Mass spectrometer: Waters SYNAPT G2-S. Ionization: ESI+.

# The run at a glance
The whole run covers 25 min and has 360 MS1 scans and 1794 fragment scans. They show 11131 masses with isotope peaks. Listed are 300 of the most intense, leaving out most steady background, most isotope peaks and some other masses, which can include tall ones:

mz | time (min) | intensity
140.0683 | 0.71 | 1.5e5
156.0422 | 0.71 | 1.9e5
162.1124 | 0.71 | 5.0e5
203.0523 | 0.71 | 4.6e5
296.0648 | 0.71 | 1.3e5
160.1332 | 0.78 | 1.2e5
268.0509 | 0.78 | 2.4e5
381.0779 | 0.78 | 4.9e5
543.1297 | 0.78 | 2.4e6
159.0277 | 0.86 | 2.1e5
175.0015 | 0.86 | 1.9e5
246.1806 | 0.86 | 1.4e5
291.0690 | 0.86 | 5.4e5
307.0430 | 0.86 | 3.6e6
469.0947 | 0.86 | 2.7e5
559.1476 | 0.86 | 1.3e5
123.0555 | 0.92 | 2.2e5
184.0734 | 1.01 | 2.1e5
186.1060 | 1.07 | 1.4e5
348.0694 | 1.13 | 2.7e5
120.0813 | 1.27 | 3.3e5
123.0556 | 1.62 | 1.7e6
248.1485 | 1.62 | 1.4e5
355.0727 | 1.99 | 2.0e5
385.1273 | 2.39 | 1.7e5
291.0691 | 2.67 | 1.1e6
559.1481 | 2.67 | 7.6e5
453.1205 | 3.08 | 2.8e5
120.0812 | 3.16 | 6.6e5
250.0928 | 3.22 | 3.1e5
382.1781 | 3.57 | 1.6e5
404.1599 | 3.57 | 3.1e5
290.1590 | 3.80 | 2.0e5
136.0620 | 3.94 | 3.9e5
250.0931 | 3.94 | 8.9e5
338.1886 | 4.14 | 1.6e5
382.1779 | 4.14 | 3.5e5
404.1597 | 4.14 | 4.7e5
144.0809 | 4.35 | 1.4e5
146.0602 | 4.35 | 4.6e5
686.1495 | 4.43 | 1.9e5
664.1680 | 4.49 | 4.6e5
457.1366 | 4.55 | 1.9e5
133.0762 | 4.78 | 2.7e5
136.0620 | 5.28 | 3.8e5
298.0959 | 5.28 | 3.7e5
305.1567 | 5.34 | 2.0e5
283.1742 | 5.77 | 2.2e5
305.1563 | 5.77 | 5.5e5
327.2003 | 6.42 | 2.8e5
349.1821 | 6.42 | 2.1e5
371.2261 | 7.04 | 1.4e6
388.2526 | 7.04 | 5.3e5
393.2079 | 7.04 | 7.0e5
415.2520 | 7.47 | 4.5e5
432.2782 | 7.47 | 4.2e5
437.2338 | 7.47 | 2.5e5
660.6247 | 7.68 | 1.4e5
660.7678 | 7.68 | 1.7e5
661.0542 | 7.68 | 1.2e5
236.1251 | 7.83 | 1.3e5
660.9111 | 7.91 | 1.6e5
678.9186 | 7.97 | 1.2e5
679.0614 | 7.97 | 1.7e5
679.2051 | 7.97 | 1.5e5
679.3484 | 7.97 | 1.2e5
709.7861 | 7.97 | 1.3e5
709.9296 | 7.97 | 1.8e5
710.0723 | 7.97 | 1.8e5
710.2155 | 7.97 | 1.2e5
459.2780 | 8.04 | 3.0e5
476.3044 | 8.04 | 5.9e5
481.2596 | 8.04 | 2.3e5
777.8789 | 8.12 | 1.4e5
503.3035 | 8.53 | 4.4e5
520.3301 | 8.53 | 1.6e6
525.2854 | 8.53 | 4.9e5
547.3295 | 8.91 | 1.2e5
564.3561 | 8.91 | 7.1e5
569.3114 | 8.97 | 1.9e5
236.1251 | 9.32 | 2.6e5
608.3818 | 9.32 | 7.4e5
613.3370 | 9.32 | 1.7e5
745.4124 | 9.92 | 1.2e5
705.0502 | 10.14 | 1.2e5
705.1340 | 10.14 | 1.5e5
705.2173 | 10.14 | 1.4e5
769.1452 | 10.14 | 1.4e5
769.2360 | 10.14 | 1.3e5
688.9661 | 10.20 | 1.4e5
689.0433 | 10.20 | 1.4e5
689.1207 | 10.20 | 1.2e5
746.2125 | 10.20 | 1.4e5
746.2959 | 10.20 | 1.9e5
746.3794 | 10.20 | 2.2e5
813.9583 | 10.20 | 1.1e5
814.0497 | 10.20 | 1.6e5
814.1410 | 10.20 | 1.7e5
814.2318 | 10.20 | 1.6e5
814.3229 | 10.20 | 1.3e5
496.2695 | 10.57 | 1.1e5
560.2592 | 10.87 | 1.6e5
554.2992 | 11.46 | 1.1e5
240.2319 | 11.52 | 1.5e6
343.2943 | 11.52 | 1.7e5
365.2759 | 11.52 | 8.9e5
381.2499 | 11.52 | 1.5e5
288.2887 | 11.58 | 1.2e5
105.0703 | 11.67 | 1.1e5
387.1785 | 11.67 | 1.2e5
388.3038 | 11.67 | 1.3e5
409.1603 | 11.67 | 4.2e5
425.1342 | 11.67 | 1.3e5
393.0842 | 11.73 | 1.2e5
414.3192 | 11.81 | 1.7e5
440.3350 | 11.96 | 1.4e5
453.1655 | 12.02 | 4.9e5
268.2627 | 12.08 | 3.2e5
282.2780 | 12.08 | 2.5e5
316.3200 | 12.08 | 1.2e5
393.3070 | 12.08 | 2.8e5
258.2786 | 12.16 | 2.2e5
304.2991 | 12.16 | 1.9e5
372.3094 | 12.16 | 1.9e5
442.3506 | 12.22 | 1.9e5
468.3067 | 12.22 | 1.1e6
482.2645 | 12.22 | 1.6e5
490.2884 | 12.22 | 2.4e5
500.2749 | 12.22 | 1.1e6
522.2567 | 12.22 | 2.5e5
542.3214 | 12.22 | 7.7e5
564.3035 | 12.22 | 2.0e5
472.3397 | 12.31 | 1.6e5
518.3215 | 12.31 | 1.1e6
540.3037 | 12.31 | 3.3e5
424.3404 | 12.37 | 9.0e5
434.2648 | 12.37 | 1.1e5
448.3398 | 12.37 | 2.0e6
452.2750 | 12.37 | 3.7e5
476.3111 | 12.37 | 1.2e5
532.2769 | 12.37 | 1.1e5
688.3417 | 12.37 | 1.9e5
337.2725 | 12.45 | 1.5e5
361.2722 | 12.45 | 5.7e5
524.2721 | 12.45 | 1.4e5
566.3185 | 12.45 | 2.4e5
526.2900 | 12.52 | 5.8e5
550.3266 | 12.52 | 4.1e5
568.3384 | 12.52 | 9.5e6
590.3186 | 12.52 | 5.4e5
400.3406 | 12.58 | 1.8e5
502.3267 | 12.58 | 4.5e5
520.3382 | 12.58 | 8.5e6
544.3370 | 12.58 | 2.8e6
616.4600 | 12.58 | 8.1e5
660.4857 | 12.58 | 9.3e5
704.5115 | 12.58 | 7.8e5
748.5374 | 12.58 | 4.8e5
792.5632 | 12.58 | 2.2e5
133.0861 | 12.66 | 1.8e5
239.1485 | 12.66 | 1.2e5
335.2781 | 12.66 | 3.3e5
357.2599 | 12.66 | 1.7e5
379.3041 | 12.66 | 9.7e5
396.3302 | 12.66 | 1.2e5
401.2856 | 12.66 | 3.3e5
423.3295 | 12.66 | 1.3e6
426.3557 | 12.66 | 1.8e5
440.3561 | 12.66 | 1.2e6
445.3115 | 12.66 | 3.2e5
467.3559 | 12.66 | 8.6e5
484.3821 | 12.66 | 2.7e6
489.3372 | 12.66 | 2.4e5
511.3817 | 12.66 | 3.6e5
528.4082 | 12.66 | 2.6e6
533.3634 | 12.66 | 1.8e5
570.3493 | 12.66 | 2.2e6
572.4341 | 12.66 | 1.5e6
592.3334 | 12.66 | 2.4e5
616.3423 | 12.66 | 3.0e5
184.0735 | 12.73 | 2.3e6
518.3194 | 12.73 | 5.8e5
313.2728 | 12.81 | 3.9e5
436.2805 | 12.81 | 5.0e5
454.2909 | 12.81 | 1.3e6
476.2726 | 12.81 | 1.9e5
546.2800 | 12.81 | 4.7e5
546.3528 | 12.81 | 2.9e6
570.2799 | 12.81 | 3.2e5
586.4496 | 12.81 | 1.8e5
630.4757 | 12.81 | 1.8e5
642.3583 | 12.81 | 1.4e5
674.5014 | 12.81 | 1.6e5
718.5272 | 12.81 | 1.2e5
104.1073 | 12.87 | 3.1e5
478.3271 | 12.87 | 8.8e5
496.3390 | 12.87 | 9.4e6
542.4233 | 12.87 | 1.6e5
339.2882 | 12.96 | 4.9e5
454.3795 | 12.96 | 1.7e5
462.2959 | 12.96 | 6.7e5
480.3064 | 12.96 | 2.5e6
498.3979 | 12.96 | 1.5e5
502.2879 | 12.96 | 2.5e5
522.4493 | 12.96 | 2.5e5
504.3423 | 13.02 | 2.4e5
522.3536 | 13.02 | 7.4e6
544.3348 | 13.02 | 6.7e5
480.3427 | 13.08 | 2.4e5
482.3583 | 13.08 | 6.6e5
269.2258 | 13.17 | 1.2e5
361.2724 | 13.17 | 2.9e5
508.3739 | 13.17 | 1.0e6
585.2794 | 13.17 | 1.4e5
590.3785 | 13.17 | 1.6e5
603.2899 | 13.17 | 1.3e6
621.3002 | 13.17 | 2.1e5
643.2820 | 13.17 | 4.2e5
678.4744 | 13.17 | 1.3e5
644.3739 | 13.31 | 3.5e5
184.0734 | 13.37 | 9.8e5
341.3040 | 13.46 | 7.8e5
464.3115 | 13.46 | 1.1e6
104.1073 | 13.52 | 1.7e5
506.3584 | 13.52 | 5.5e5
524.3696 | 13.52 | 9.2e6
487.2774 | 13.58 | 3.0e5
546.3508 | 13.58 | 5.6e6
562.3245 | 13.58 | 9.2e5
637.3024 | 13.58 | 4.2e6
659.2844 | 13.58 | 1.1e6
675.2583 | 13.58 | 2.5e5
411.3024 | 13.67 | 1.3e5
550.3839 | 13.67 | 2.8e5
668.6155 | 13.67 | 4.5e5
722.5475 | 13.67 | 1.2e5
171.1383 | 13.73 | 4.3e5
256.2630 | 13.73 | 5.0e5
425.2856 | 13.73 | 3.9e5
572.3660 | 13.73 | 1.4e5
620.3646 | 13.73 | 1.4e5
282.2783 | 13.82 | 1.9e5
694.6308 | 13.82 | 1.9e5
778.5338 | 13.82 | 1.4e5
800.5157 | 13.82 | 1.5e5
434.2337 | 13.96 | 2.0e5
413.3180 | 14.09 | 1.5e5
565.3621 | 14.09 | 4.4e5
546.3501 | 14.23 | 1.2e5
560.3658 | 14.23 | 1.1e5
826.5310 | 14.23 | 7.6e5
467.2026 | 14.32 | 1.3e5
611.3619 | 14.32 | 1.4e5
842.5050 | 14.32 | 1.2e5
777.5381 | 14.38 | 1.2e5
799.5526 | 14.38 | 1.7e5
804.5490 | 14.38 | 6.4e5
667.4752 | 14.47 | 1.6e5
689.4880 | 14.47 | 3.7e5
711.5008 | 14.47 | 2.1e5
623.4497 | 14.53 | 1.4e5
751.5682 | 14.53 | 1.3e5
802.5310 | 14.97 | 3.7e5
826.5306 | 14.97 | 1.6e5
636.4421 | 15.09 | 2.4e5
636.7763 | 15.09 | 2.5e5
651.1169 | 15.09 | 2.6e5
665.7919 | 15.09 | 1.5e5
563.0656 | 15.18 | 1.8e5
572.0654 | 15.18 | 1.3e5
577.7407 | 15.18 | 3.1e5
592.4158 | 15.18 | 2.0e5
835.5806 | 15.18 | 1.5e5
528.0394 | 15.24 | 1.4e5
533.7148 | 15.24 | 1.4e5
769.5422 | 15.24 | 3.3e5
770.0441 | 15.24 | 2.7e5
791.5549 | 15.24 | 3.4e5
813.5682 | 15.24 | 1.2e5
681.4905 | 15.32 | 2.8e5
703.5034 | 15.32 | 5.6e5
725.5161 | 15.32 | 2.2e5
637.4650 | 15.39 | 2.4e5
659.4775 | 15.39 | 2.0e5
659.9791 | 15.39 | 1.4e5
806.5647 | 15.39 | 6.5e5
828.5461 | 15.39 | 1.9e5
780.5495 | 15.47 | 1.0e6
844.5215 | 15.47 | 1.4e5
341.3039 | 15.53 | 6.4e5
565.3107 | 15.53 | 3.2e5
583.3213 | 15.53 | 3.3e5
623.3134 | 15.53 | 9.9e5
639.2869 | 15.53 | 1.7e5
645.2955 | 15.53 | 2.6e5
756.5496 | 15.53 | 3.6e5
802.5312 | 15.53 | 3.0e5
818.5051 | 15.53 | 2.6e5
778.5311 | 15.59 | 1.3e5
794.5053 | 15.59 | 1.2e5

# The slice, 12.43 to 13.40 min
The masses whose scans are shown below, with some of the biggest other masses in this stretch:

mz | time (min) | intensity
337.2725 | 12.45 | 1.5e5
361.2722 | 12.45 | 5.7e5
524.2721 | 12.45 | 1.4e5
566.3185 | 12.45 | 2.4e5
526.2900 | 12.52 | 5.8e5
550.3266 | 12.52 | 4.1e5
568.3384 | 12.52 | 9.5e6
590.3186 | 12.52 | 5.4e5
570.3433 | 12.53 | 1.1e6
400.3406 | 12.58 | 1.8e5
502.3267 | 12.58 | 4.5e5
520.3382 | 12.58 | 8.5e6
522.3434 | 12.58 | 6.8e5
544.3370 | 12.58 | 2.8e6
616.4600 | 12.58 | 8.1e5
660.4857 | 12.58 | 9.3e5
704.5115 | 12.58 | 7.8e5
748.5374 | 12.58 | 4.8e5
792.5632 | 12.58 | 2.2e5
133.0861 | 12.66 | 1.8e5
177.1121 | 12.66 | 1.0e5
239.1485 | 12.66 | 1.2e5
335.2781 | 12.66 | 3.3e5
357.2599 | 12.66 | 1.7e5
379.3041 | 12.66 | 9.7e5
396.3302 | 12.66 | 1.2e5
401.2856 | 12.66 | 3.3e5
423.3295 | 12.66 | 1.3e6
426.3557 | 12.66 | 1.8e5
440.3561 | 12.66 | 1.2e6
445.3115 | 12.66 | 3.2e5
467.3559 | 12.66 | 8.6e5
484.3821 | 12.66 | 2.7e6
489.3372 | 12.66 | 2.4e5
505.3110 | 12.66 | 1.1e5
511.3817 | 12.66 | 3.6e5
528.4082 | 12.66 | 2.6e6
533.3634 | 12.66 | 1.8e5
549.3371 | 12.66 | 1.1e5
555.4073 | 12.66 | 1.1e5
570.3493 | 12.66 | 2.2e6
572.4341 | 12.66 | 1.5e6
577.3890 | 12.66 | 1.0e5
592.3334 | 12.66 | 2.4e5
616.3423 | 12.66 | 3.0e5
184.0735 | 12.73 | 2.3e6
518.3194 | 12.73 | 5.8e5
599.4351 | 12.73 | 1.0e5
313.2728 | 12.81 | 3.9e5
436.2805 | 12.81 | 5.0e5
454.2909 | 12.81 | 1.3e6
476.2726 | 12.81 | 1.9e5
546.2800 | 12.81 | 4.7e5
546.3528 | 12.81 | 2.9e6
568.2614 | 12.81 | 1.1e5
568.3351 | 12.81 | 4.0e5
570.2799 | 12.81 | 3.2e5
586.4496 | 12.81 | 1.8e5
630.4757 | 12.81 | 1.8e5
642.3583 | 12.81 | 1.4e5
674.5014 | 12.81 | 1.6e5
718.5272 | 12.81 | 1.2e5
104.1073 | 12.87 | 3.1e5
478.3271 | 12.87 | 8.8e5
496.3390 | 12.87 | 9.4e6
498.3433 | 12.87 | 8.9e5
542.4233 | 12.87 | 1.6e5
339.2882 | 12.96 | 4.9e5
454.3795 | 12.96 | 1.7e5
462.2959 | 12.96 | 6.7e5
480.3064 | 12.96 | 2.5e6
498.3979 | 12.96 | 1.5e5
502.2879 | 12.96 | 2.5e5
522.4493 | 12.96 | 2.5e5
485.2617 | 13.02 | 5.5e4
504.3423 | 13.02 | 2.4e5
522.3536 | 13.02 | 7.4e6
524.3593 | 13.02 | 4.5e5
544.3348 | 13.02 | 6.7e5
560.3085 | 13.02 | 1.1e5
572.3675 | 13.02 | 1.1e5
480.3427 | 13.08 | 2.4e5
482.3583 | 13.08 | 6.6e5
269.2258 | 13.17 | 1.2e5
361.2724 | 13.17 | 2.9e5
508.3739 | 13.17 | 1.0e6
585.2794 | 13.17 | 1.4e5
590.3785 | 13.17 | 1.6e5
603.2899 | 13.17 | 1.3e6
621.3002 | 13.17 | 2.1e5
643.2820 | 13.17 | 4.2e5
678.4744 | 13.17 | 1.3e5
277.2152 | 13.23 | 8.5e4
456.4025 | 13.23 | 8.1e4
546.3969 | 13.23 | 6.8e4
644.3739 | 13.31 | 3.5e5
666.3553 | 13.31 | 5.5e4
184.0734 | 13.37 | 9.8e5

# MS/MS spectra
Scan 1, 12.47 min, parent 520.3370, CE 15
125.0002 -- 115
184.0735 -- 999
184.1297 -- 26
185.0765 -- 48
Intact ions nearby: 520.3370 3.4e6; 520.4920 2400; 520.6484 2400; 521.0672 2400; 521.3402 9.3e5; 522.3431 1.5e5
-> C26H51NO7P+; most likely C26H50NO7P as [M+H]+. No structure assigned. (p = 0.96).
Fragment ions: 125.0002 = C2H6O4P+; 184.0735 = C5H15NO4P+

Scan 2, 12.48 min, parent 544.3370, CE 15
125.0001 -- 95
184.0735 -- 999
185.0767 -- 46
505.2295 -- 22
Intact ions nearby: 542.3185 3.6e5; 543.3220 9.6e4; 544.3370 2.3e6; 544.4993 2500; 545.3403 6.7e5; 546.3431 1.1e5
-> C28H51NO7P+; most likely C28H50NO7P as [M+H]+. No structure assigned. (p = 0.97).
Fragment ions: 125.0001 = C2H6O4P+; 184.0735 = C5H15NO4P+

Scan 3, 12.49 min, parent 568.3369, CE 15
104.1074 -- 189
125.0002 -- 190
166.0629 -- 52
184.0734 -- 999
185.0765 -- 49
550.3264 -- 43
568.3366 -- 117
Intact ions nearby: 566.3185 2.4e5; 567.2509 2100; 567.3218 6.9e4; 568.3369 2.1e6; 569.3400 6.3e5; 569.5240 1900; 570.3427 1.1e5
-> Lipid: LPC 22:6 (C30H50NO7P, [M+H]+). Double-bond position and branching are not determined.
Fragment ions: 104.1074 = C5H14NO+; 125.0002 = C2H6O4P+; 166.0629 = C5H13NO3P+; 184.0734 = C5H15NO4P+; 568.3366 = C30H51NO7P+ (precursor)

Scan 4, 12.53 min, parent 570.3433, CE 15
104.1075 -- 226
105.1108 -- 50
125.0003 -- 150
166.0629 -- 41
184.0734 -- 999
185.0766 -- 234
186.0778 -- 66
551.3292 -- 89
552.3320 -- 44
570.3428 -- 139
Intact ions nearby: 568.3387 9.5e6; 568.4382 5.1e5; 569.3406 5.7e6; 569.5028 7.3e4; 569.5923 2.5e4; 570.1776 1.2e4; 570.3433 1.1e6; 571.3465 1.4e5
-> Likely the lipid LPC 22:6 (C30H50NO7P, [M+H]+). The selected precursor is its M+2 isotope peak. (p = 0.73)

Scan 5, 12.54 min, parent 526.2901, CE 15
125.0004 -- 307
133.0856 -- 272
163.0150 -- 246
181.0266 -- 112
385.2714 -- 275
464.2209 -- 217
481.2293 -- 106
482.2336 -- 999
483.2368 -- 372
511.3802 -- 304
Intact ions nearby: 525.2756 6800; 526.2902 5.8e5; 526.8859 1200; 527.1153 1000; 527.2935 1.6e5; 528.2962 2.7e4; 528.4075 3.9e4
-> The ion is C27H45NO7P+. This scan alone may not settle the call.

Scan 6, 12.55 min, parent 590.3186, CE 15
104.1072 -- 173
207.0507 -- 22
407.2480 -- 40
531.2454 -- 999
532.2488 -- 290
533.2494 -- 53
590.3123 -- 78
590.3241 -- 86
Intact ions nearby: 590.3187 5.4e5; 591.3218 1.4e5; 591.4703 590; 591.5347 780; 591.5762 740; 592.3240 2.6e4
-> Elutes with scan 3, and together they fit one molecule, C30H50NO7P, as [M+H]+ there and [M+Na]+ here. That would make the ion C30H50NNaO7P+.

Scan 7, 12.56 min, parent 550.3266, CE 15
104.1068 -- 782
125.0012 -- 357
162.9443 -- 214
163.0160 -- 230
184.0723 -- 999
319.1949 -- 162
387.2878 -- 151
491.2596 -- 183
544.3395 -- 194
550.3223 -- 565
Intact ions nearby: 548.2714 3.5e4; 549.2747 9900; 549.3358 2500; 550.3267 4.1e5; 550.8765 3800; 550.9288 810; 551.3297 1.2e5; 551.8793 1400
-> Tentative composition C30H49NO6P+. This ion alone may not settle the call.

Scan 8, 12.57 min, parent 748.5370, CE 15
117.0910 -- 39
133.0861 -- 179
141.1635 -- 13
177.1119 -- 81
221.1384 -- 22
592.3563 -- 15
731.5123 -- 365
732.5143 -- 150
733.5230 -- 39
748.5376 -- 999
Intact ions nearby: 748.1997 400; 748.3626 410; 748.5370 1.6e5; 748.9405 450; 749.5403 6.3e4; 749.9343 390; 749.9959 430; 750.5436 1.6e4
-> The ion is C36H78NO14+. (p = 0.98). Likely class: Organooxygen compounds.
Fragment ions: 117.0910 = C6H13O2+; 133.0861 = C6H13O3+; 177.1119 = C8H17O4+; 221.1384 = C10H21O5+; 592.3563 = C25H54NO14+; 731.5123 = C36H75O14+; 748.5376 = C36H78NO14+ (precursor)

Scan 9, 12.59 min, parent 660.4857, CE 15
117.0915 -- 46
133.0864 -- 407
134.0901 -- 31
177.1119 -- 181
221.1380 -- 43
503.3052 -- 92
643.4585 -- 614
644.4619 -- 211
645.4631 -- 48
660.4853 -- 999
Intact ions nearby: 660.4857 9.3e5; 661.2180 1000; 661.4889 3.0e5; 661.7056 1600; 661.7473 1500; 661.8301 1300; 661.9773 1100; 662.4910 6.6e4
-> The ion is C32H70NO12+. (p = 0.99). Likely class: Organooxygen compounds.
Fragment ions: 117.0915 = C6H13O2+; 133.0864 = C6H13O3+; 177.1119 = C8H17O4+; 221.1380 = C10H21O5+; 503.3052 = C22H47O12+; 660.4853 = C32H70NO12+ (precursor)

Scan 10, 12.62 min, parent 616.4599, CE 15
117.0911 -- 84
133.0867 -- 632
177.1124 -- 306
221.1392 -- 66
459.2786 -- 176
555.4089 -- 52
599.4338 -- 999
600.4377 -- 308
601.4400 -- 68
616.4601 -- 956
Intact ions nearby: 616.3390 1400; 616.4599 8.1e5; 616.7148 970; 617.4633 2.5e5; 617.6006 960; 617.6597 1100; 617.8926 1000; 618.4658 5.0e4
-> [M+NH4]+ of C30H62O11; a weak lead is CCCCCCCCCCOCCOCCOCCOCCOCCOCCOCCOCCOCCOCCO or something close to it. (p = 0.51). Likely class: Organooxygen compounds.
Candidates for C30H62O11 [M+NH4]+, with the chance of each: 0.33 CCCCCCCCCCOCCOCCOCCOCCOCCOCCOCCOCCOCCOCCO; 0.67 not listed
Fragment ions: 117.0911 = C6H13O2+; 133.0867 = C6H13O3+; 177.1124 = C8H17O4+; 221.1392 = C10H21O5+; 459.2786 = C20H43O11+; 555.4089 = C28H59O10+; 599.4338 = C30H63O11+; 616.4601 = C30H66NO11+ (precursor)

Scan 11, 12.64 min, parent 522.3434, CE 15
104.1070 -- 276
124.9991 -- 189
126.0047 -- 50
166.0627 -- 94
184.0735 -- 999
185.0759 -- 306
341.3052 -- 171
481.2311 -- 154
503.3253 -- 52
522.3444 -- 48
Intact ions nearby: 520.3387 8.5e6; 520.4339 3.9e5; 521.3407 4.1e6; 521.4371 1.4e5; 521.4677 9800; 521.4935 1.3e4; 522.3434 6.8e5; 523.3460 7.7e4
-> Tentatively the lipid LPC 18:2 (C26H50NO7P, [M+H]+). The selected precursor is its M+2 isotope peak. (p = 0.66)

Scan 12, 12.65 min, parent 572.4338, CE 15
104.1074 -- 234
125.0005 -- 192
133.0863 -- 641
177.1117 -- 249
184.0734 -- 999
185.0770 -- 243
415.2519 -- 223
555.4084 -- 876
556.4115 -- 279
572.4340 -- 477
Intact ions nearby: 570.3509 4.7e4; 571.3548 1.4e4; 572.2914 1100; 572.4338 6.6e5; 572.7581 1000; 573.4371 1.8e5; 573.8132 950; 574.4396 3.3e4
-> Mass differences fit NH3 to 555.4084. Fragments with one fitting formula: 133.0863 C6H13O3+, 104.1074 C5H14NO+. Possible markers: 133.0863 (polyethylene glycol unit), 104.1074 (choline).

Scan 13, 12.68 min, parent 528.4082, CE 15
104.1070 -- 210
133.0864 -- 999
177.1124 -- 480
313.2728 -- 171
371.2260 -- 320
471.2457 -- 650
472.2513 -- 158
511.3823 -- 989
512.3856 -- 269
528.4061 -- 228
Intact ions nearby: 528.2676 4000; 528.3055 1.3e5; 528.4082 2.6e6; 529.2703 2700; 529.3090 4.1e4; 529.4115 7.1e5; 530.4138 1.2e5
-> The ion is C26H58NO9+. (p = 1.00). Likely class: Organooxygen compounds.
Fragment ions: 133.0864 = C6H13O3+; 177.1124 = C8H17O4+; 371.2260 = C16H35O9+; 511.3823 = C26H55O9+; 528.4061 = C26H58NO9+ (precursor)

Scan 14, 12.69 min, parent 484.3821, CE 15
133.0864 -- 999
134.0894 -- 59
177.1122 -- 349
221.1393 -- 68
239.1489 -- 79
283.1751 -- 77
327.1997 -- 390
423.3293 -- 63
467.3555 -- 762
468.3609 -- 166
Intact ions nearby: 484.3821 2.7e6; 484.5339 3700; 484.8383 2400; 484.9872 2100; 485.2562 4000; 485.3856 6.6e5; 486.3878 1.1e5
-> [M+NH4]+ of C24H50O8; a weak lead is CCCCCCCCCCOCCOCCOCCOCCOCCOCCOCCO or something close to it. (p = 0.52). Likely class: Organooxygen compounds.
Candidates for C24H50O8 [M+NH4]+, with the chance of each: 0.34 CCCCCCCCCCOCCOCCOCCOCCOCCOCCOCCO; 0.06 CC(C)CCCCCCCOCCOCCOCCOCCOCCOCCOCCO; 0.60 not listed
Fragment ions: 133.0864 = C6H13O3+; 177.1122 = C8H17O4+; 221.1393 = C10H21O5+; 239.1489 = C10H23O6+; 283.1751 = C12H27O7+; 327.1997 = C14H31O8+; 467.3555 = C24H51O8+

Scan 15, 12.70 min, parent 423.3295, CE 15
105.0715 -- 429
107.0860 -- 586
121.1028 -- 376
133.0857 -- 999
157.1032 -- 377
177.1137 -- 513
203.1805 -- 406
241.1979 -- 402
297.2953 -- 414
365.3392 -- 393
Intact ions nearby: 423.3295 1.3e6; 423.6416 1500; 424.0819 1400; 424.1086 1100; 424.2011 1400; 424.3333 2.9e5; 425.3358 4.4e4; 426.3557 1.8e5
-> Tentative composition C22H47O7+. This ion alone may not settle the call.

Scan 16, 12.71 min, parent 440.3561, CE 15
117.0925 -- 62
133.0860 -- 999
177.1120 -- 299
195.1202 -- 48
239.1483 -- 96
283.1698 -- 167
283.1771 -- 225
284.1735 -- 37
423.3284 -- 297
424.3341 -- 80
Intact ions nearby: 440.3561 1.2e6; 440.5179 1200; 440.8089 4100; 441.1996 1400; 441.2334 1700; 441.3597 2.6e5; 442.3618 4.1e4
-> Comes out with scan 15, and together they fit one molecule, C22H46O7, as [M+H]+ there and [M+NH4]+ here. The ion is then C22H50NO7+.
Candidates for C22H46O7 [M+NH4]+, with the chance of each: 0.25 CCCCCCCCCCOCCOCCOCCOCCOCCOCCO; 0.05 CCCCCCC(CCC)OCCOCCOCCOCCOCCOCCO; 0.70 not listed
Fragment ions: 133.0860 = C6H13O3+; 177.1120 = C8H17O4+; 239.1483 = C10H23O6+

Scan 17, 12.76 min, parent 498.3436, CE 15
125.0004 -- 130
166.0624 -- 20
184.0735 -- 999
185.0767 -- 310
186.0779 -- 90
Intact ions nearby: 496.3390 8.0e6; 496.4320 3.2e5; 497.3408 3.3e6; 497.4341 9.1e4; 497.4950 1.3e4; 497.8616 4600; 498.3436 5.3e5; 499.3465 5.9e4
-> The ion is C24H51NO7P+. (p = 0.94) Likely class: Glycerophospholipids. The selected precursor is its M+2 isotope peak.

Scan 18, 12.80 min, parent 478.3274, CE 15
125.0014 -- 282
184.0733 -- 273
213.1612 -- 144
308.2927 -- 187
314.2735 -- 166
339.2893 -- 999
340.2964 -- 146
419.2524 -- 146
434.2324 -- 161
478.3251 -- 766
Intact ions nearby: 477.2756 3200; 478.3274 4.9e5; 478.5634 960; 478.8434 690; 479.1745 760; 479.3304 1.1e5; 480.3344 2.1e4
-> Not annotated.

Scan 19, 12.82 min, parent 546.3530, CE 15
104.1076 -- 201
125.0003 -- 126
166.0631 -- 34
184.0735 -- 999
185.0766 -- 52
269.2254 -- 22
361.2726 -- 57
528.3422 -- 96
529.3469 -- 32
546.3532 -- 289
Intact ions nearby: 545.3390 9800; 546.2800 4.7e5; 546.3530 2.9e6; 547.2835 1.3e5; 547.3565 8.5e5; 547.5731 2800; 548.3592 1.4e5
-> Fragments are those of a lysophosphatidylcholine. Mass fits LPC 20:3, C28H52NO7P, as [M+H]+.
Fragment ions: 104.1076 = C5H14NO+; 125.0003 = C2H6O4P+; 184.0735 = C5H15NO4P+; 361.2726 = C23H37O3+; 528.3422 = C28H51NO6P+; 546.3532 = C28H53NO7P+ (precursor)

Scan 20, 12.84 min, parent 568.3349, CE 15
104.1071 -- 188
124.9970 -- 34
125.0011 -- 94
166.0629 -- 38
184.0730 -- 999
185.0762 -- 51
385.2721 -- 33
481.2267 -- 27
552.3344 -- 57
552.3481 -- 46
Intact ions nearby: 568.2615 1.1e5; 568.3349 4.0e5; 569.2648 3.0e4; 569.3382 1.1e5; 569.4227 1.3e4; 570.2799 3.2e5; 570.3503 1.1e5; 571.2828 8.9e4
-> Elutes with scan 19, and the two masses fit one molecule, C28H52NO7P, as [M+H]+ there and [M+Na]+ here. So this ion is probably C28H52NNaO7P+.
Fragment ions: 104.1071 = C5H14NO+

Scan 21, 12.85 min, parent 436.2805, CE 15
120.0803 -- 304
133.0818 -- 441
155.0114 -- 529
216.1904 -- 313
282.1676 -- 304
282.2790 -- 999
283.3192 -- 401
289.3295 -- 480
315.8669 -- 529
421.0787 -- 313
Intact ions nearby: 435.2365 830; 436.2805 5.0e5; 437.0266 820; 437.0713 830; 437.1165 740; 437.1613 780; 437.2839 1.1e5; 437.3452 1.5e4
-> The ion is C21H43NO6P+. This ion alone may not settle the call. Much of the strong signal is not assigned to this ion.

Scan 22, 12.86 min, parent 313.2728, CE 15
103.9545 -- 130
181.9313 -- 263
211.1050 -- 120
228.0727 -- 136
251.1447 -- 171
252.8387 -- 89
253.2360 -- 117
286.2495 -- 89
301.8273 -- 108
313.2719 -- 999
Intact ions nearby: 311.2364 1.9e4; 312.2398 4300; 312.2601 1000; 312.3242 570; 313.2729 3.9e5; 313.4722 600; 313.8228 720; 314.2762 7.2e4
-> The ion is C19H37O3+. May be an in-source fragment.

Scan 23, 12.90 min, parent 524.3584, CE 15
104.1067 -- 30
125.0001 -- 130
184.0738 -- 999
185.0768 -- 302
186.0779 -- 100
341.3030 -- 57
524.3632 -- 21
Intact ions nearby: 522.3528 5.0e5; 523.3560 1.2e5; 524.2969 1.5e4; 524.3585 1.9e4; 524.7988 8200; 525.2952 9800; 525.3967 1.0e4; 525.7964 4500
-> Tentative composition C26H53NO7P+. The selected precursor is its M+2 isotope peak. (p = 0.79) The spectrum may be mixed.

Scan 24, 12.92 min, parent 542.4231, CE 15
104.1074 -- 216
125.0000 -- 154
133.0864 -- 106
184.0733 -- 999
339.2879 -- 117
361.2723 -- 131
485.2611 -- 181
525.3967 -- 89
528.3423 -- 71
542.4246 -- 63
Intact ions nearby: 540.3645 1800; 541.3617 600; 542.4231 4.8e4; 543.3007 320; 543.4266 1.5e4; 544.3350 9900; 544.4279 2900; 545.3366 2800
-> Fragments with one fitting formula: 133.0864 C6H13O3+, 104.1074 C5H14NO+. Possible markers: 104.1074 (choline).

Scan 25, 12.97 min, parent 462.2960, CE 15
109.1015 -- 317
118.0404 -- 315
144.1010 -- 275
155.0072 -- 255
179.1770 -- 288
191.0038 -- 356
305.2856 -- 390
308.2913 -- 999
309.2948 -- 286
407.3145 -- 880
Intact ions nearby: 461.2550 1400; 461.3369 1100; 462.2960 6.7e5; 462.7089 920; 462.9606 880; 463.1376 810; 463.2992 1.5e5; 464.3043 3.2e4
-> The ion is C23H45NO6P+. This ion alone may not settle the call.

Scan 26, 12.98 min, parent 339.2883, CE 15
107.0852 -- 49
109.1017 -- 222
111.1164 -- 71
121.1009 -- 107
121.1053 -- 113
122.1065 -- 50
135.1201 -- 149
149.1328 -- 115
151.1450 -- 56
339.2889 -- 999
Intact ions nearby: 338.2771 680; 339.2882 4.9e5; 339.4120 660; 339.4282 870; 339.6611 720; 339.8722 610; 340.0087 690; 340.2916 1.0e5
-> Tentative composition C21H39O3+.

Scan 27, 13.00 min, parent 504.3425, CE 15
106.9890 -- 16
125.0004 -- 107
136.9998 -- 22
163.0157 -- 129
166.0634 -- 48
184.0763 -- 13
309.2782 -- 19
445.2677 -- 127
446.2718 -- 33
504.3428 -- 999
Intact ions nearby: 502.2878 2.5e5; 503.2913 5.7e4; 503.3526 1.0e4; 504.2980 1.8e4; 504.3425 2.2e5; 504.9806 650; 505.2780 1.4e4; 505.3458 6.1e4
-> Likely the lipid LPC O-18:3 (C26H50NO6P, [M+H]+). (p = 0.87).
Fragment ions: 106.9890 = C2H4O3P+; 125.0004 = C2H6O4P+; 136.9998 = C3H6O4P+; 163.0157 = C5H8O4P+; 166.0634 = C5H13NO3P+; 184.0763 = C12H10NO+; 309.2782 = C20H37O2+; 504.3428 = C26H51NO6P+ (precursor)

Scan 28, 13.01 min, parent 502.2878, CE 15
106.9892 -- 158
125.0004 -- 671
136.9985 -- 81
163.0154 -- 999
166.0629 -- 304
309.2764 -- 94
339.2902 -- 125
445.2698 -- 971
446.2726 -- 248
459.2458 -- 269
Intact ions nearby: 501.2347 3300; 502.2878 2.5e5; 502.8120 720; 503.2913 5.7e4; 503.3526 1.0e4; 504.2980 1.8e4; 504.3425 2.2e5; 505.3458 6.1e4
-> Lipid LPE 18:1 (C23H46NO7P, [M+Na]+); chains and positions are not fixed. This ion alone may not settle the call. (p = 0.92).
Fragment ions: 106.9892 = C2H4O3P+; 136.9985 = CH7NaO4P+; 309.2764 = C18H38NaO2+; 339.2902 = C21H39O3+

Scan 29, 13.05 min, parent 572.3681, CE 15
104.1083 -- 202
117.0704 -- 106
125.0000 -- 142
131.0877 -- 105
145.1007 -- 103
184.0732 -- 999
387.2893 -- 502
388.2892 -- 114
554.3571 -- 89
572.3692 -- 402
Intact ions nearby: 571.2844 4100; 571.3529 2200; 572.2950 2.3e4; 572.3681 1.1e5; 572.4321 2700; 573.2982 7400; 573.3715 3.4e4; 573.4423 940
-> Lipid: LPC 22:4 (C30H54NO7P, [M+H]+).
Fragment ions: 117.0704 = C9H9+; 125.0000 = C2H6O4P+; 145.1007 = C11H13+; 184.0732 = C5H15NO4P+; 387.2893 = C25H39O3+; 572.3692 = C30H55NO7P+ (precursor)

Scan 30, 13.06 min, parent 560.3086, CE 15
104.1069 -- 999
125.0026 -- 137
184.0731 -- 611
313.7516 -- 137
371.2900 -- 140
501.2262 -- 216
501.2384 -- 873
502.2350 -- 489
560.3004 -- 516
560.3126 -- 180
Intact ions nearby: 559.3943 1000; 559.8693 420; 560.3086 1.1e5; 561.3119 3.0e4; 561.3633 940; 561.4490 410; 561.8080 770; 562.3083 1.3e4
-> Mass differences fit C3H9N to 501.2384. Fragments with one fitting formula: 104.1069 C5H14NO+. Possible markers: 104.1069 (choline).

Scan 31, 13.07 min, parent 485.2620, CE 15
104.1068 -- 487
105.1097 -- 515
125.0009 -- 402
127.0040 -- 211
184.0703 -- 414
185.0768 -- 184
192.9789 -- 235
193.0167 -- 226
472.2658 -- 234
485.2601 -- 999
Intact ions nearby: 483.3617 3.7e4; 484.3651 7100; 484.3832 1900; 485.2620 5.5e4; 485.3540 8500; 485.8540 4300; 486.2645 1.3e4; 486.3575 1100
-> Fragments with one fitting formula: 104.1068 C5H14NO+. Possible markers: 104.1068 (choline).

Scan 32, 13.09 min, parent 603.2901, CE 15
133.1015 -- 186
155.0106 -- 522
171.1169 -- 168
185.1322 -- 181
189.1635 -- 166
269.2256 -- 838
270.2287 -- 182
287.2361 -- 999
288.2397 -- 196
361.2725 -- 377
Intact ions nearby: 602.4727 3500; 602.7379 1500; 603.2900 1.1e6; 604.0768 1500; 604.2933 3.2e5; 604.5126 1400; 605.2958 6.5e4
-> Tentative composition C29H48O11P+. (p = 0.73).
Fragment ions: 133.1015 = C10H13+; 155.0106 = C3H8O5P+; 171.1169 = C13H15+; 185.1322 = C14H17+; 189.1635 = C14H21+; 269.2256 = C20H29+; 287.2361 = C20H31O+; 361.2725 = C23H37O3+

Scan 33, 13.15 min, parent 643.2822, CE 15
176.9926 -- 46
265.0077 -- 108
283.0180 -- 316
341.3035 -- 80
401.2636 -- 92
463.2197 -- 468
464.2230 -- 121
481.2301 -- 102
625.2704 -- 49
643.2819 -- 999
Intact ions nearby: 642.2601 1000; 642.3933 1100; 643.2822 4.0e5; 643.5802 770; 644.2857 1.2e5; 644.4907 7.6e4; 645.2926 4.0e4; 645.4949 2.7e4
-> The ion is C29H49NaO12P+.

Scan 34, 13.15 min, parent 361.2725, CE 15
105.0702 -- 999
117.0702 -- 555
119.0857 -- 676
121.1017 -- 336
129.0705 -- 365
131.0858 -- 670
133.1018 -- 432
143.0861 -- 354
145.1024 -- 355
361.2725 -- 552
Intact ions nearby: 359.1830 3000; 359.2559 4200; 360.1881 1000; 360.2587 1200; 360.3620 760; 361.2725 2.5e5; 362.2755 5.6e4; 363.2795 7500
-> Appears at about the same time as scan 32, whose fragments include this mass, so it may be a piece formed before the scan. Going by this scan only: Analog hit: [12-hydroxy-6-(hydroxymethyl)-10-methyl-2-(4-methylpent-3-enyl)dodeca-2,6,10-trienyl] acetate | CC(=O)OCC(=CCCC(=CCCC(C)=CCO)CO)CCC=C(C)C | [M+H-H2O]+ | delta +14.0157 | +CH2. Ion formula C23H37O3+. The link is tentative.
Fragment ions: 105.0702 = C8H9+; 117.0702 = C9H9+; 119.0857 = C9H11+; 121.1017 = C9H13+; 129.0705 = C10H9+; 131.0858 = C10H11+; 133.1018 = C10H13+; 143.0861 = C11H11+; 361.2725 = C23H37O3+ (precursor)

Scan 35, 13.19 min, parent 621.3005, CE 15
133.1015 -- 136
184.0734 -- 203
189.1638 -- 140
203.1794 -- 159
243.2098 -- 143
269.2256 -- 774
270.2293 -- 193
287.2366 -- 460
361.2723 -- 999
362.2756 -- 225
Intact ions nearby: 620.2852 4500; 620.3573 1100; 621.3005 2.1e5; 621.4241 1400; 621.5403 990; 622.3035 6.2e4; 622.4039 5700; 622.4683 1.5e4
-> Tentatively the lipid LPI 20:4 (C29H49O12P, [M+H]+). (p = 0.64).
Fragment ions: 133.1015 = C10H13+; 189.1638 = C14H21+; 203.1794 = C15H23+; 243.2098 = C18H27+; 269.2256 = C20H29+; 287.2366 = C20H31O+; 361.2723 = C23H37O3+

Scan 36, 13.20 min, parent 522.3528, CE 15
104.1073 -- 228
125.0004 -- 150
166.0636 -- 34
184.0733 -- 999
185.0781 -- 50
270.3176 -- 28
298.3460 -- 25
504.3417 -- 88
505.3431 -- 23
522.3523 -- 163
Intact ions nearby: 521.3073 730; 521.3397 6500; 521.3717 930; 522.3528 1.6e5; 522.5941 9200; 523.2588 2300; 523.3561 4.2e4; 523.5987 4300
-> Lipid: LPC 18:1 (C26H52NO7P, [M+H]+). Double-bond position and branching are not determined.
Fragment ions: 104.1073 = C5H14NO+; 125.0004 = C2H6O4P+; 184.0733 = C5H15NO4P+; 522.3523 = C26H53NO7P+ (precursor)

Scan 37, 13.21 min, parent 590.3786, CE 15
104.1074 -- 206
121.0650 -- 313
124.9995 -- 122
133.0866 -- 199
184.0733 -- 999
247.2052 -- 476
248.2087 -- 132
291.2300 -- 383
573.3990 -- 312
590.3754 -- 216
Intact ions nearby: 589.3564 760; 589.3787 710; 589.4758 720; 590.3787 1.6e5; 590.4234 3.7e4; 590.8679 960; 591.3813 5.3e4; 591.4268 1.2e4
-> C30H57NO8P+; most likely C30H56NO8P as [M+H]+. No structure assigned. (p = 0.86). Likely class: Glycerophospholipids.
Candidates for C30H56NO8P [M+H]+, with the chance of each: 0.07 CCCCCc1oc(CCCCCCCCCCC(=O)OC(CO)COP(=O)([O-])OCC[N+](C)(C)C)c(C)c1C (in silico); 0.93 not listed
Fragment ions: 104.1074 = C5H14NO+; 121.0650 = C8H9O+; 124.9995 = C2H6O4P+; 184.0733 = C5H15NO4P+; 247.2052 = C17H27O+; 590.3754 = C30H57NO8P+ (precursor)

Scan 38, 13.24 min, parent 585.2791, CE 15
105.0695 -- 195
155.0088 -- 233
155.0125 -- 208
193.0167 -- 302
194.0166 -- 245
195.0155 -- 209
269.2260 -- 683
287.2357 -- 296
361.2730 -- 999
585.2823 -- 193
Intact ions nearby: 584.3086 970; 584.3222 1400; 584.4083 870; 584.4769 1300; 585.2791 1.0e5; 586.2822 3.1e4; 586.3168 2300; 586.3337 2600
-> Tentatively the lipid LPI 20:4 (C29H49O12P, [M+H-2H2O]+). (p = 0.53).
Fragment ions: 105.0695 = C8H9+; 269.2260 = C20H29+; 287.2357 = C20H31O+; 361.2730 = C23H37O3+; 585.2823 = C29H46O10P+ (precursor)

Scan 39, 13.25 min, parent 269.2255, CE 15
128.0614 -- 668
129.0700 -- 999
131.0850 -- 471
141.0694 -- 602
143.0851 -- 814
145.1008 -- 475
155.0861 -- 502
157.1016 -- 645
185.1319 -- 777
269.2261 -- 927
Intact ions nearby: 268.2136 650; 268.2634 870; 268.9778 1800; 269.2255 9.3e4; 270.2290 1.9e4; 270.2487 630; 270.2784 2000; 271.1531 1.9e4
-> Elutes with scan 35, whose fragments include this mass, so it may be a piece formed before the scan. Without that clue: The ion is C20H29+. (p = 0.94).
Fragment ions: 128.0614 = C10H8+•; 129.0700 = C10H9+; 131.0850 = C10H11+; 141.0694 = C11H9+; 143.0851 = C11H11+; 145.1008 = C11H13+; 155.0861 = C12H11+; 157.1016 = C12H13+; 185.1319 = C14H17+; 269.2261 = C20H29+ (precursor)

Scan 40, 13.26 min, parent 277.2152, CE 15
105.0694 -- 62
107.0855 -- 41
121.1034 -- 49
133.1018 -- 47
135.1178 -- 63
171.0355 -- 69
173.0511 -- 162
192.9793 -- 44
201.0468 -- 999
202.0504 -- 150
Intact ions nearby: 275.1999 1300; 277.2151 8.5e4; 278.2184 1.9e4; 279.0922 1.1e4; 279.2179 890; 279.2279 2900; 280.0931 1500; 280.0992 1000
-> Tentative composition C18H29O2+. This spectrum alone may not be enough to confirm it. Much of the strong signal is not assigned to this ion.

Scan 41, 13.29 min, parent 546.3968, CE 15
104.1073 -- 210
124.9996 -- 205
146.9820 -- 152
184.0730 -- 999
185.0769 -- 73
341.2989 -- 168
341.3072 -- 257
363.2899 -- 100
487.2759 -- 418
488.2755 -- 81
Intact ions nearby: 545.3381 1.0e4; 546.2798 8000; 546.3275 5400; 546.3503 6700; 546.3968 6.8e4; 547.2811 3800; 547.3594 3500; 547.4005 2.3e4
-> Fragments with one fitting formula: 104.1073 C5H14NO+. Possible markers: 104.1073 (choline).

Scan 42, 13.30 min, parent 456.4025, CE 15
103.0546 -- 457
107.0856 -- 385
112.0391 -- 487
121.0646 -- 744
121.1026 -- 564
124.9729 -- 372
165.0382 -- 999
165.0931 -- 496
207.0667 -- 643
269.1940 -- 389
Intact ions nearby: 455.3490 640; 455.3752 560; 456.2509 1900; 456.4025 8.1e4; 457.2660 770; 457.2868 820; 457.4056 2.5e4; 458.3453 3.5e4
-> Fragments with one fitting formula: 112.0391 C5H6NO2+, 107.0856 C8H11+, 103.0546 C8H7+.

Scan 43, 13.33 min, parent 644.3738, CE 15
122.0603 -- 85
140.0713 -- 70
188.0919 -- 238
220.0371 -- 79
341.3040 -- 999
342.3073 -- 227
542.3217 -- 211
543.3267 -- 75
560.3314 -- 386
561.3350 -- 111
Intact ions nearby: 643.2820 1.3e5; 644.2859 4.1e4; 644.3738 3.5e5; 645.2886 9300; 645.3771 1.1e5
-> C29H59NO12P+; most likely C29H58NO12P as [M+H]+. No structure assigned. (p = 0.95).
Candidates for C29H58NO12P [M+H]+, with the chance of each: 0.32 CCCCCCCCCCCCCCCCCC(=O)OCC(O)COP(=O)(O)OCCNCC1(O)OCC(O)C(O)C1O; 0.17 CCCCCCCCCCCCCCCCCC(=O)OC(CO)COP(=O)(O)OCCNCC1(O)OCC(O)C(O)C1O; 0.51 not listed
Fragment ions: 122.0603 = C7H8NO+; 140.0713 = C7H10NO2+; 188.0919 = C8H14NO4+; 220.0371 = C7H11NO5P+; 341.3040 = C21H41O3+

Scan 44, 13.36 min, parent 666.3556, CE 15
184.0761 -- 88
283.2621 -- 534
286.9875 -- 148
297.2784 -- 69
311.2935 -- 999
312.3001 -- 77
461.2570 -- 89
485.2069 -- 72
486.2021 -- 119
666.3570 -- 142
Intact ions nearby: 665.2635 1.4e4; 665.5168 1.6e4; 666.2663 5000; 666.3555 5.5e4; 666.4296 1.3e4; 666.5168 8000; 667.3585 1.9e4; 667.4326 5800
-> Comes out with scan 43, and the two masses fit one molecule, C29H58NO12P, as [M+H]+ there and [M+Na]+ here. That would make the ion C29H58NNaO12P+.
Candidates for C29H58NO12P [M+Na]+, with the chance of each: 0.10 CCCCCCCCCCCCCCCCCC(=O)OCC(O)COP(=O)(O)OCCNCC1(O)OCC(O)C(O)C1O; 0.04 CCCCCCCCCCCCCCCCCC(=O)OCC(O)COP(=O)(O)OCCNC1OC(CO)C(O)C(O)C1O (in silico); 0.03 CCCCCCCCCCCCCCCCCC(=O)OC(CO)COP(=O)(O)OCCNCC1(O)OCC(O)C(O)C1O; 0.83 not listed
Fragment ions: 184.0761 = C12H10NO+; 283.2621 = C18H35O2+; 297.2784 = C19H37O2+; 311.2935 = C20H39O2+; 666.3570 = C29H58NNaO12P+ (precursor)

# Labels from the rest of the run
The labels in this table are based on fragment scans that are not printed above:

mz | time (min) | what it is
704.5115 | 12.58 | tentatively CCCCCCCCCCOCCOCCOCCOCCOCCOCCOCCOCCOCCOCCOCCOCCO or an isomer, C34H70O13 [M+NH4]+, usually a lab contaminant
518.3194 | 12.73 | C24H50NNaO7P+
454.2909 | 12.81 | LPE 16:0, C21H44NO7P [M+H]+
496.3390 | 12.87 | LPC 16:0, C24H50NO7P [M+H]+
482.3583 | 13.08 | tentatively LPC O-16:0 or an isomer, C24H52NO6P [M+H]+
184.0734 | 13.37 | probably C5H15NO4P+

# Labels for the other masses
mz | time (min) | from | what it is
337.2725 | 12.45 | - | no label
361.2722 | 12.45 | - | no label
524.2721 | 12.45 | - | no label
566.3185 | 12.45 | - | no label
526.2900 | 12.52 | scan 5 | probably C27H45NO7P+
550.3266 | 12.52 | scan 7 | tentatively C30H49NO6P+
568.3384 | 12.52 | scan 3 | LPC 22:6, C30H50NO7P [M+H]+
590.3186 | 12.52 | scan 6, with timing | probably [M+Na]+ of the molecule that gives 568.3384 (LPC 22:6)
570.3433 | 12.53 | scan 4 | perhaps an isotope peak of C30H51NO7P+
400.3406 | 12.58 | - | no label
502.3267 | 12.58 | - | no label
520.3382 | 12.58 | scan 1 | probably C26H50NO7P [M+H]+
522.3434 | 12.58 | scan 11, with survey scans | probably an isotope peak of 520.3382
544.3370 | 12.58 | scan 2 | probably C28H50NO7P [M+H]+
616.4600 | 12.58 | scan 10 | tentatively CCCCCCCCCCOCCOCCOCCOCCOCCOCCOCCOCCOCCOCCO or an isomer, C30H62O11 [M+NH4]+, usually a lab contaminant
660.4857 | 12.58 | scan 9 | C32H70NO12+, in a PEG-type series, so probably a contaminant
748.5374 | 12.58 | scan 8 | C36H78NO14+, in a PEG-type series, so probably a contaminant
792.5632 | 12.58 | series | probably an ethoxylated polymer, in a series 44.026 Da apart in neutral mass
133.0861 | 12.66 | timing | probably an in-source fragment of the molecule that gives 484.3821 (tentatively CCCCCCCCCCOCCOCCOCCOCCOCCOCCOCCO or an isomer), usually a lab contaminant
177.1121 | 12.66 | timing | probably an in-source fragment of the molecule that gives 484.3821 (tentatively CCCCCCCCCCOCCOCCOCCOCCOCCOCCOCCO or an isomer), usually a lab contaminant
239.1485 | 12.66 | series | probably an ethoxylated polymer, in a series 44.026 Da apart in neutral mass
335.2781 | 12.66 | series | probably an ethoxylated polymer, in a series 44.026 Da apart in neutral mass
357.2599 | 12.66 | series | probably an ethoxylated polymer, in a series 44.026 Da apart in neutral mass
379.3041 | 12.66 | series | probably an ethoxylated polymer, in a series 44.026 Da apart in neutral mass
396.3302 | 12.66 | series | probably an ethoxylated polymer, in a series 44.026 Da apart in neutral mass
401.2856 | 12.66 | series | probably an ethoxylated polymer, in a series 44.026 Da apart in neutral mass
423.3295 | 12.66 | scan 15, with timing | probably [M+H]+ of the molecule that gives 440.3561 (C22H46O7), in a PEG-type series, so probably a contaminant
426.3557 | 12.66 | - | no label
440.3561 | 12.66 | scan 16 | probably C22H46O7 [M+NH4]+, in a PEG-type series, so probably a contaminant
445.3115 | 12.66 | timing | probably [M+Na]+ of the molecule that gives 440.3561 (C22H46O7), in a PEG-type series, so probably a contaminant
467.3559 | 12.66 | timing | probably [M+H]+ of the molecule that gives 484.3821 (tentatively CCCCCCCCCCOCCOCCOCCOCCOCCOCCOCCO or an isomer), usually a lab contaminant
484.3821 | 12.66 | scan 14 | tentatively CCCCCCCCCCOCCOCCOCCOCCOCCOCCOCCO or an isomer, C24H50O8 [M+NH4]+, usually a lab contaminant
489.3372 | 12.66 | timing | probably [M+Na]+ of the molecule that gives 484.3821 (tentatively CCCCCCCCCCOCCOCCOCCOCCOCCOCCOCCO or an isomer), usually a lab contaminant
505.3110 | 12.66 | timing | probably [M+K]+ of the molecule that gives 484.3821 (tentatively CCCCCCCCCCOCCOCCOCCOCCOCCOCCOCCO or an isomer), usually a lab contaminant
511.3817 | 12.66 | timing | probably [M+H]+ of the molecule that gives 528.4082 (C26H54O9), in a PEG-type series, so probably a contaminant
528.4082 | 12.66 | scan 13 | C26H58NO9+, which with 511.3817, 533.3634 and 549.3371 fits [M+NH4]+ of C26H54O9, in a PEG-type series, so probably a contaminant
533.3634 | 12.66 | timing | probably [M+Na]+ of the molecule that gives 528.4082 (C26H54O9), in a PEG-type series, so probably a contaminant
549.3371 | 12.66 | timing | probably [M+K]+ of the molecule that gives 528.4082 (C26H54O9), in a PEG-type series, so probably a contaminant
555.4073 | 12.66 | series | probably an ethoxylated polymer, in a series 44.026 Da apart in neutral mass
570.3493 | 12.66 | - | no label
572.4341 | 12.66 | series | probably an ethoxylated polymer, in a series 44.026 Da apart in neutral mass
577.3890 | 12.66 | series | probably an ethoxylated polymer, in a series 44.026 Da apart in neutral mass
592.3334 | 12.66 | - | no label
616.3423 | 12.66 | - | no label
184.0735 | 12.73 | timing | probably an in-source fragment of the molecule that gives 546.3528 (LPC 20:3)
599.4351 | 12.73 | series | probably an ethoxylated polymer, in a series 44.026 Da apart in neutral mass
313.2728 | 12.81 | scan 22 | probably C19H37O3+
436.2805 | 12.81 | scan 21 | probably C21H43NO6P+ (the spectrum may be mixed)
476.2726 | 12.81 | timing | probably [M+Na]+ of the molecule that gives 454.2909 (LPE 16:0)
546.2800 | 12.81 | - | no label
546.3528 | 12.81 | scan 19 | LPC 20:3, C28H52NO7P [M+H]+
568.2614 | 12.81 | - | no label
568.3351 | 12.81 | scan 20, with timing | probably [M+Na]+ of the molecule that gives 546.3528 (LPC 20:3)
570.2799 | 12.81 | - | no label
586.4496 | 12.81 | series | probably an ethoxylated polymer, in a series 44.026 Da apart in neutral mass
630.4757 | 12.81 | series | probably an ethoxylated polymer, in a series 44.026 Da apart in neutral mass
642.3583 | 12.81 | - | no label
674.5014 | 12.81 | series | probably an ethoxylated polymer, in a series 44.026 Da apart in neutral mass
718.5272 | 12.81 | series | probably an ethoxylated polymer, in a series 44.026 Da apart in neutral mass
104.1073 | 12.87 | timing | probably an in-source fragment of the molecule that gives 546.3528 (LPC 20:3)
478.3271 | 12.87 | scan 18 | no label
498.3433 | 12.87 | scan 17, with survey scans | probably an isotope peak of 496.3390
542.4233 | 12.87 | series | probably an ethoxylated polymer, in a series 44.026 Da apart in neutral mass
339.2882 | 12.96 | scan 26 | tentatively C21H39O3+
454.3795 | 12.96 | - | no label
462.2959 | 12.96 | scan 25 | probably C23H45NO6P+
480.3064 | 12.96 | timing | probably [M+H]+ of the molecule that gives 502.2879 (likely LPE 18:1)
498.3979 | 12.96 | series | probably an ethoxylated polymer, in a series 44.026 Da apart in neutral mass
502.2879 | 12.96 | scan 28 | likely LPE 18:1, C23H46NO7P [M+Na]+
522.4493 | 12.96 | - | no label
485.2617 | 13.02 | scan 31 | no label
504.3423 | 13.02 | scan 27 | likely LPC O-18:3, C26H50NO6P [M+H]+
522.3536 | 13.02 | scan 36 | LPC 18:1, C26H52NO7P [M+H]+
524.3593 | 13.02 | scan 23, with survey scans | probably an isotope peak of 522.3536
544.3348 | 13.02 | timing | probably [M+Na]+ of the molecule that gives 522.3536 (LPC 18:1)
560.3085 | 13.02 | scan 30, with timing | probably [M+K]+ of the molecule that gives 522.3536 (LPC 18:1)
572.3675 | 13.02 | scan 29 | LPC 22:4, C30H54NO7P [M+H]+
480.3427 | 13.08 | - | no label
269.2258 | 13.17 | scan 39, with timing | C20H29+, probably an in-source fragment of the molecule that gives 621.3002 (tentatively LPI 20:4)
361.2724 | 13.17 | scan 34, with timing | C23H37O3+, probably an in-source fragment of the molecule that gives 621.3002 (tentatively LPI 20:4)
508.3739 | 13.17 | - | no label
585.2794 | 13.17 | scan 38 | tentatively LPI 20:4, C29H49O12P [M+H-2H2O]+
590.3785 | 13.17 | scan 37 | probably C30H56NO8P [M+H]+
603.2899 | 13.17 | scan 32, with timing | probably [M+H-H2O]+ of the molecule that gives 621.3002 (tentatively LPI 20:4)
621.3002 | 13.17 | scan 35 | tentatively LPI 20:4, C29H49O12P [M+H]+
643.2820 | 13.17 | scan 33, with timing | probably [M+Na]+ of the molecule that gives 621.3002 (tentatively LPI 20:4)
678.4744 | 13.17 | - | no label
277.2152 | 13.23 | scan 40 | tentatively C18H29O2+ (the spectrum may be mixed)
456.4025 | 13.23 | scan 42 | no label
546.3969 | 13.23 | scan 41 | no label
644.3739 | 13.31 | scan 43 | probably C29H58NO12P [M+H]+
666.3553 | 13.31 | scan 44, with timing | probably [M+Na]+ of the molecule that gives 644.3739 (C29H58NO12P)

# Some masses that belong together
- At 12.52 min, 2 masses probably come from one molecule, LPC 22:6 (C30H50NO7P): 568.3384 [M+H]+ and 590.3186 [M+Na]+.
- At 12.66 min, 6 masses probably come from one molecule, tentatively CCCCCCCCCCOCCOCCOCCOCCOCCOCCOCCO or an isomer (C24H50O8), usually a lab contaminant: 484.3821 [M+NH4]+, 467.3559 [M+H]+, 489.3372 [M+Na]+, 505.3110 [M+K]+, 133.0861 fragment and 177.1121 fragment.
- At 12.66 min, 3 masses probably come from one molecule, C22H46O7, in a PEG-type series, so probably a contaminant: 440.3561 [M+NH4]+, 423.3295 [M+H]+ and 445.3115 [M+Na]+.
- At 12.66 min, 4 masses probably come from one molecule, C26H54O9, in a PEG-type series, so probably a contaminant: 528.4082 [M+NH4]+, 511.3817 [M+H]+, 533.3634 [M+Na]+ and 549.3371 [M+K]+.
- At 12.81 min, 4 masses probably come from one molecule, LPC 20:3 (C28H52NO7P): 546.3528 [M+H]+, 568.3351 [M+Na]+, 104.1073 fragment and 184.0735 fragment.
- At 12.81 min, 2 masses probably come from one molecule, LPE 16:0 (C21H44NO7P): 454.2909 [M+H]+ and 476.2726 [M+Na]+.
- At 12.96 min, 2 masses probably come from one molecule, likely LPE 18:1 (C23H46NO7P): 502.2879 [M+Na]+ and 480.3064 [M+H]+.
- At 13.02 min, 3 masses probably come from one molecule, LPC 18:1 (C26H52NO7P): 522.3536 [M+H]+, 544.3348 [M+Na]+ and 560.3085 [M+K]+.
- At 13.17 min, 5 masses probably come from one molecule, tentatively LPI 20:4 (C29H49O12P): 621.3002 [M+H]+, 643.2820 [M+Na]+, 603.2899 [M+H-H2O]+, 269.2258 fragment and 361.2724 fragment.
- At 13.31 min, 2 masses probably come from one molecule, C29H58NO12P: 644.3739 [M+H]+ and 666.3553 [M+Na]+.